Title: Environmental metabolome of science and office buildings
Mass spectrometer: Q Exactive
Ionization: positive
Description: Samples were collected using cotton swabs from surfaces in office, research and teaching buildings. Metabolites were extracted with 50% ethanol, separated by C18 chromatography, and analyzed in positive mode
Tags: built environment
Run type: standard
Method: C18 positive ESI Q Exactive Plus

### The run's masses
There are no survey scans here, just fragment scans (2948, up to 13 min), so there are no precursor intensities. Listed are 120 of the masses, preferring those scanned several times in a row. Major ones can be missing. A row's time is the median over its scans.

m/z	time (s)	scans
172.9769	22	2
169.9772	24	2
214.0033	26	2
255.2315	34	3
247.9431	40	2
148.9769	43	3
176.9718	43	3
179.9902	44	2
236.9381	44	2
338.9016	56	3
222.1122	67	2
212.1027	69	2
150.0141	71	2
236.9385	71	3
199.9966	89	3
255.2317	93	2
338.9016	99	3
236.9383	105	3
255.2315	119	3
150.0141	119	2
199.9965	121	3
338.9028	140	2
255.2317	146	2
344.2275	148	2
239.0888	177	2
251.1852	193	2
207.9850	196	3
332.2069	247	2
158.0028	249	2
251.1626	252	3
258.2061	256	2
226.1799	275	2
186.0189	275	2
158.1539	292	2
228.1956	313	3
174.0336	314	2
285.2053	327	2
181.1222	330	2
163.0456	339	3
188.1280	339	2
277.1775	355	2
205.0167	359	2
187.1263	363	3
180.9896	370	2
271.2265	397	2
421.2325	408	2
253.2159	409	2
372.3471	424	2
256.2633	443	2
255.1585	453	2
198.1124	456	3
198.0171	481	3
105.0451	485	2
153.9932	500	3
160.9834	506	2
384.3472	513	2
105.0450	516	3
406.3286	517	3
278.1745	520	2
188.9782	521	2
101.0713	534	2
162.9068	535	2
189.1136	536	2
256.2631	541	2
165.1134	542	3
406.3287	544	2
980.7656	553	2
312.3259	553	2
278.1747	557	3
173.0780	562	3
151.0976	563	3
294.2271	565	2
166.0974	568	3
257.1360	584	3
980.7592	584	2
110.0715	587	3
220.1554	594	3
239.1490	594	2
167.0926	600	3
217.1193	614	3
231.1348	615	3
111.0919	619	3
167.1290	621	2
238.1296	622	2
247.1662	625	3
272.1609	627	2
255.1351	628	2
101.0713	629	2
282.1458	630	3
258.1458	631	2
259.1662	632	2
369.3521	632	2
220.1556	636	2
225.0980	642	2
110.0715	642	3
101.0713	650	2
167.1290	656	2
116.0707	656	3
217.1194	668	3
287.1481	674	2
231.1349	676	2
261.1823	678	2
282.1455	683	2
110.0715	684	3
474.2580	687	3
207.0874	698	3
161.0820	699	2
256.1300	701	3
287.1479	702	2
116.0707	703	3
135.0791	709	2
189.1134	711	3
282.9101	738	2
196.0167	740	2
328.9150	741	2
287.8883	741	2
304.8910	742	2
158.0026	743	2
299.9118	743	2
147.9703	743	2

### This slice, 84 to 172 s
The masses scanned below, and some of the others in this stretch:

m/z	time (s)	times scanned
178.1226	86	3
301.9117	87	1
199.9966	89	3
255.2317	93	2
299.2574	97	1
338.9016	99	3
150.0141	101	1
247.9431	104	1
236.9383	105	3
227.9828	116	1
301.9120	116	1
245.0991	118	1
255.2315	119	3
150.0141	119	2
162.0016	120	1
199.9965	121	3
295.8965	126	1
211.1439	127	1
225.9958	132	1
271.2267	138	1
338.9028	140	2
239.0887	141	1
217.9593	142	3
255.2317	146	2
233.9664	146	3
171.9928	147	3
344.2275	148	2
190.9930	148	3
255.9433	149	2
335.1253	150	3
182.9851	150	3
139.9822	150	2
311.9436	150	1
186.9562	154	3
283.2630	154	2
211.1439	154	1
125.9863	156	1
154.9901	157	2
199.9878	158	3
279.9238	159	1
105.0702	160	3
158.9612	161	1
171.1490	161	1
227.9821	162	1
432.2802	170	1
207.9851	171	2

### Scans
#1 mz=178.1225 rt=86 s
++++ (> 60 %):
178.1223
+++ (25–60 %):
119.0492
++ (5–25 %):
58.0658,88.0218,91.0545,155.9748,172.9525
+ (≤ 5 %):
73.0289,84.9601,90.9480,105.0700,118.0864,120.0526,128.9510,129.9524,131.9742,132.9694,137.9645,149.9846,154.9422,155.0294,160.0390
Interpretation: Ion C11H16NO+, likely [M+H]+ of C11H15NO; structure open. Estimated probability 0.94.

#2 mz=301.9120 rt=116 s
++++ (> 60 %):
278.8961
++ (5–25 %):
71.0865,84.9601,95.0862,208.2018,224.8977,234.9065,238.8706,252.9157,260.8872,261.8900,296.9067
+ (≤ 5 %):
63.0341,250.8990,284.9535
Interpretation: Reads as inorganic or metal-containing ion. Estimated probability 0.80.

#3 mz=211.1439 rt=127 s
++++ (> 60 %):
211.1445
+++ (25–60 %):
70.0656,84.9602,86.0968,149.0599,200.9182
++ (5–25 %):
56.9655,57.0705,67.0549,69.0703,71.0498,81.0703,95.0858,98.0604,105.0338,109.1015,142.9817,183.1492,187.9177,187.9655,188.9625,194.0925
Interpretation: Composition C11H19N2O2+; not identified further. Estimated probability 0.94.

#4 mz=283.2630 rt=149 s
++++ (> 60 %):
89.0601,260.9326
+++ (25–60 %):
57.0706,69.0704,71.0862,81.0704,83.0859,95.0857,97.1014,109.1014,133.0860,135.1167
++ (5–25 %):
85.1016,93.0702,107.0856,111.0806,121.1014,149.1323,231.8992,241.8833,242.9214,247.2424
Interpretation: Assigned ions: 95.0857 C7H11+, 71.0862 C5H11+, 69.0704 C5H9+, 57.0706 C4H9+. Composition C18H35O2+; not identified further. Estimated probability 1.00. Likely class: Fatty Acyls.

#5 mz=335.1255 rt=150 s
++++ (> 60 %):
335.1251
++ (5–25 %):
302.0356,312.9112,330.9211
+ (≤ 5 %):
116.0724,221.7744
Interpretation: Ion formula probably C19H20NaO4+. A better scan would help confirm this.

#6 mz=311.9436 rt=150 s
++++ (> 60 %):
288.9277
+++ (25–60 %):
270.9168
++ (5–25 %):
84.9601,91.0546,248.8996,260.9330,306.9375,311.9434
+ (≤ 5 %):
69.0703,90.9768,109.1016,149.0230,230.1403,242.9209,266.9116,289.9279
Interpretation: Reads as inorganic or metal-containing ion. Estimated probability 0.80.

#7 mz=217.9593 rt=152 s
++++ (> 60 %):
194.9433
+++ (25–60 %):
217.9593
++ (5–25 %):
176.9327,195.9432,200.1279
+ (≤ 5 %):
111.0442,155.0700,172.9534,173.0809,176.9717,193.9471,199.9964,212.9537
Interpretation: Reads as inorganic or metal-containing ion. Estimated probability 0.80.

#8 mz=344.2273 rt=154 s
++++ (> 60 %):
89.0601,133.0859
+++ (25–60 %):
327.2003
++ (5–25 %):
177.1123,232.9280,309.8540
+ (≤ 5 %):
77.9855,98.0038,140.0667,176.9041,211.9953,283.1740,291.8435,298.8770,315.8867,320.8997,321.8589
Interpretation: Assigned ions: 177.1123 C8H17O4+, 133.0859 C6H13O3+, 89.0601 C4H9O2+. heptaethylene glycol, OCCOCCOCCOCCOCCOCCOCCO; C14H30O8, [M+NH4]+. No standard was run. Estimated probability 0.94. Likely class: Organooxygen compounds.
Ranked candidates for C14H30O8 [M+NH4]+:
- heptaethylene glycol, OCCOCCOCCOCCOCCOCCOCCO, p=0.94
- none of these, p=0.06

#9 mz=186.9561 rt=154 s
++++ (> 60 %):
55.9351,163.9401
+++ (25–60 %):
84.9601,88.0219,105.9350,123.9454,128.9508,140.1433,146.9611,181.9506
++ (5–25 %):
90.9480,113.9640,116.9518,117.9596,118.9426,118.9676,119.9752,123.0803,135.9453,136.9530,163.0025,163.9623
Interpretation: Reads as inorganic or metal-containing ion. Estimated probability 0.80.

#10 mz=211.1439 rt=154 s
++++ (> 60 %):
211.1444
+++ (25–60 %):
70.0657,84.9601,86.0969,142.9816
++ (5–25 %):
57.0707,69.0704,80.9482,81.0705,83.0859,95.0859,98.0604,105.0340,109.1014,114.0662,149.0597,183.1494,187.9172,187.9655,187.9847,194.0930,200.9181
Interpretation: Fragment formulas: 109.1014 C8H13+, 105.0340 C7H5O+, 95.0859 C7H11+, 86.0969 C5H12N+, 81.0705 C6H9+, 70.0657 C4H8N+. Composition C11H19N2O2+; not identified further. Estimated probability 0.97.

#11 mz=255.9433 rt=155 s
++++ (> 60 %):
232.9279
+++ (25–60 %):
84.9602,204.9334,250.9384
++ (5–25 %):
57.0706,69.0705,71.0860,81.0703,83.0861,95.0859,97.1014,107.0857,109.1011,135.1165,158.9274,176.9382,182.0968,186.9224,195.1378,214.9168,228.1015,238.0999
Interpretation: No annotation.

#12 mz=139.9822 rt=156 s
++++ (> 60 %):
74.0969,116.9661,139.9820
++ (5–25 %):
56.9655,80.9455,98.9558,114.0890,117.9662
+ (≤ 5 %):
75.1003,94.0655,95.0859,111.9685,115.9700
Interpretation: Reads as inorganic or metal-containing ion. A better scan would help confirm this. Estimated probability 0.78.

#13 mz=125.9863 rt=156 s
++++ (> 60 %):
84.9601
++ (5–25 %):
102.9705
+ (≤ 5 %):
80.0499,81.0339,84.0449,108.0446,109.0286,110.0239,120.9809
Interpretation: Reads as calcium adduct ion (CaC3H4NO2+). Estimated probability 0.65.

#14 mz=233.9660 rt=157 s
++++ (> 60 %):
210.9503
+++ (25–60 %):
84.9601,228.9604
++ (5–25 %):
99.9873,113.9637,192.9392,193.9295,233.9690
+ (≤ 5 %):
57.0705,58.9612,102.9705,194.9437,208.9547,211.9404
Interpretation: Reads as inorganic or metal-containing ion. Estimated probability 0.80.

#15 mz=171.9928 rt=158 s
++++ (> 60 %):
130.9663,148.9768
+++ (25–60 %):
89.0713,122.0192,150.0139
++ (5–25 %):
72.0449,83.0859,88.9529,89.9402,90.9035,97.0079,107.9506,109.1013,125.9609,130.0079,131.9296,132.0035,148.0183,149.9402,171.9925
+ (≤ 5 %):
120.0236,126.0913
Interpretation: Reads as inorganic or metal-containing ion. Estimated probability 0.80.

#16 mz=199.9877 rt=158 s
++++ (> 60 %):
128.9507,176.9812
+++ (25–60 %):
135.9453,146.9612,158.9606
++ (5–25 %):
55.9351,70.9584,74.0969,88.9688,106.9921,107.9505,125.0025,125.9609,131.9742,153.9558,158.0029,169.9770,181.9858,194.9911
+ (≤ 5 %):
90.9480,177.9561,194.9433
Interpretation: Reads as inorganic or metal-containing ion. Estimated probability 0.80.

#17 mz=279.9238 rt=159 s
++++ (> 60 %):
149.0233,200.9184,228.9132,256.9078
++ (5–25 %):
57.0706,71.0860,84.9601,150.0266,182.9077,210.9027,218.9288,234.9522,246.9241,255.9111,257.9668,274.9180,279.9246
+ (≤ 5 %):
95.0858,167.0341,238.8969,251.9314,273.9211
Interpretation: Reads as inorganic or metal-containing ion. Estimated probability 0.80.

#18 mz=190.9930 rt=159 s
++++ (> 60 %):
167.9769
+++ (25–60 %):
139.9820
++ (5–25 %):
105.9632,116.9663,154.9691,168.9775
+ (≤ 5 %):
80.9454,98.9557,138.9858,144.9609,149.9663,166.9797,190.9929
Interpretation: Reads as inorganic or metal-containing ion. Estimated probability 0.80.

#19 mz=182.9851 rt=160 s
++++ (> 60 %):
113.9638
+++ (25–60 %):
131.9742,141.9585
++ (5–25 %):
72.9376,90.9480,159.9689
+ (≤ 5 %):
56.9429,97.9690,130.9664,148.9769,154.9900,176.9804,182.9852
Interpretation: Reads as inorganic or metal-containing ion. Estimated probability 0.80.

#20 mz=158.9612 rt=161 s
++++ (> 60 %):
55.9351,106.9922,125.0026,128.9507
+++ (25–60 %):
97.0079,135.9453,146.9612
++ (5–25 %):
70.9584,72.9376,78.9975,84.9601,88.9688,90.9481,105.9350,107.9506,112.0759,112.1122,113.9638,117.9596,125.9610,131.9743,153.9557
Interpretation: Reads as inorganic or metal-containing ion. Estimated probability 0.80.

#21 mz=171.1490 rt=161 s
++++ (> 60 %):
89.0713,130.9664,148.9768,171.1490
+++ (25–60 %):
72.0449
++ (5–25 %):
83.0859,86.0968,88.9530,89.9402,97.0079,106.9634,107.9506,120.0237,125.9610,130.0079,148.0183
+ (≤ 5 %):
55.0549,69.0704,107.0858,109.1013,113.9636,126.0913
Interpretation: Ion formula probably C9H19N2O+. Much of the strong signal is not assigned to this ion.

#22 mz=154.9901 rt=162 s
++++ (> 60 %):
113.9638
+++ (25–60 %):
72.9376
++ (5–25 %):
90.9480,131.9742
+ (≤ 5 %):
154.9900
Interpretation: Reads as inorganic or metal-containing ion. Estimated probability 0.80.

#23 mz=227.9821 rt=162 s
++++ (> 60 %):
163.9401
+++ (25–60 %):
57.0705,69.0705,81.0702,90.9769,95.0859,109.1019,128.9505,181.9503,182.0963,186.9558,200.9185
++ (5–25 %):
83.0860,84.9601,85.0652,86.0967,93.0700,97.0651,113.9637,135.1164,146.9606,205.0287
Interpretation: Reads as iron adduct ion (FeC6H8N2O4+). A better scan would help confirm this. Estimated probability 0.85.

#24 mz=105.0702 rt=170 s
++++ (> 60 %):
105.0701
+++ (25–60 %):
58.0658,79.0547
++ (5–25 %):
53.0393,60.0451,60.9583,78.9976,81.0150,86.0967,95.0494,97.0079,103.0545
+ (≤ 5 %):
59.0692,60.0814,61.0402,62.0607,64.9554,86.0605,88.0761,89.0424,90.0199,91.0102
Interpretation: Fragments with one fitting formula: 103.0545 C8H7+, 79.0547 C6H7+, 53.0393 C4H5+.

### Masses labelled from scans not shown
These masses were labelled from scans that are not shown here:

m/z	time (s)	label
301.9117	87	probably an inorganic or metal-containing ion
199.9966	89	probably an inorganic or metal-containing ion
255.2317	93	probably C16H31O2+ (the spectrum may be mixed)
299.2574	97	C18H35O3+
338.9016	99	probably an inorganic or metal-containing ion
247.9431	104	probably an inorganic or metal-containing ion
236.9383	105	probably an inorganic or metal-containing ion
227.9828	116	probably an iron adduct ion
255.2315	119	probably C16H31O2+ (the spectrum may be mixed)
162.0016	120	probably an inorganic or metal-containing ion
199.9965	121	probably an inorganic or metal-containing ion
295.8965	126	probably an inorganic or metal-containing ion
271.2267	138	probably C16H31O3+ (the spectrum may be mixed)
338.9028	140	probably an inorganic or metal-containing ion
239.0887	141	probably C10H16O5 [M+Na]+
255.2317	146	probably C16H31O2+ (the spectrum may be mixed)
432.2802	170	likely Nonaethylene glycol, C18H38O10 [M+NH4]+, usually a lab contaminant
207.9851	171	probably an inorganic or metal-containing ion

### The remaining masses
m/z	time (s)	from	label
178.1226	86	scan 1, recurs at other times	probably C11H15NO [M+H]+ (perhaps background, or a peak's tail)
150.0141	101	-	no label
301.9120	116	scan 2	probably an inorganic or metal-containing ion
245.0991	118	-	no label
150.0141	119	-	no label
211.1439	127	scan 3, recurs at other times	C11H19N2O2+ (perhaps background, or a peak's tail)
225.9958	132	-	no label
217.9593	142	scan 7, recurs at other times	probably an inorganic or metal-containing ion (perhaps background, or a peak's tail)
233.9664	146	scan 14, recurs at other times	probably an inorganic or metal-containing ion (perhaps background, or a peak's tail)
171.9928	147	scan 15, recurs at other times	probably an inorganic or metal-containing ion (perhaps background, or a peak's tail)
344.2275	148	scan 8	heptaethylene glycol, C14H30O8 [M+NH4]+, usually a lab contaminant
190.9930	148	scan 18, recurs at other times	probably an inorganic or metal-containing ion (perhaps background, or a peak's tail)
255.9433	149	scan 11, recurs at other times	no label (perhaps background, or a peak's tail)
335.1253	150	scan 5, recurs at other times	tentatively C19H20NaO4+ (perhaps background, or a peak's tail)
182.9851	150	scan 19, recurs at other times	probably an inorganic or metal-containing ion (perhaps background, or a peak's tail)
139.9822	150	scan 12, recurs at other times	probably an inorganic or metal-containing ion (perhaps background, or a peak's tail)
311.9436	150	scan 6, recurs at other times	probably an inorganic or metal-containing ion (perhaps background, or a peak's tail)
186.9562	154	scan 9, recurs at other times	probably an inorganic or metal-containing ion (perhaps background, or a peak's tail)
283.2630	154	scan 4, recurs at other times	C18H35O2+ (perhaps background, or a peak's tail)
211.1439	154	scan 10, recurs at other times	C11H19N2O2+ (perhaps background, or a peak's tail)
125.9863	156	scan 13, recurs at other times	probably a calcium adduct ion (perhaps background, or a peak's tail)
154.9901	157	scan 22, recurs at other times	probably an inorganic or metal-containing ion (perhaps background, or a peak's tail)
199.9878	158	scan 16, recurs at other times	probably an inorganic or metal-containing ion (perhaps background, or a peak's tail)
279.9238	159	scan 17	probably an inorganic or metal-containing ion
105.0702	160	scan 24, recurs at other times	no label (perhaps background, or a peak's tail)
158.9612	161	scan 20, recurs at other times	probably an inorganic or metal-containing ion (perhaps background, or a peak's tail)
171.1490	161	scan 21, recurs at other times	tentatively C9H19N2O+ (the spectrum may be mixed) (perhaps background, or a peak's tail)
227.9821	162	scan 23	probably an iron adduct ion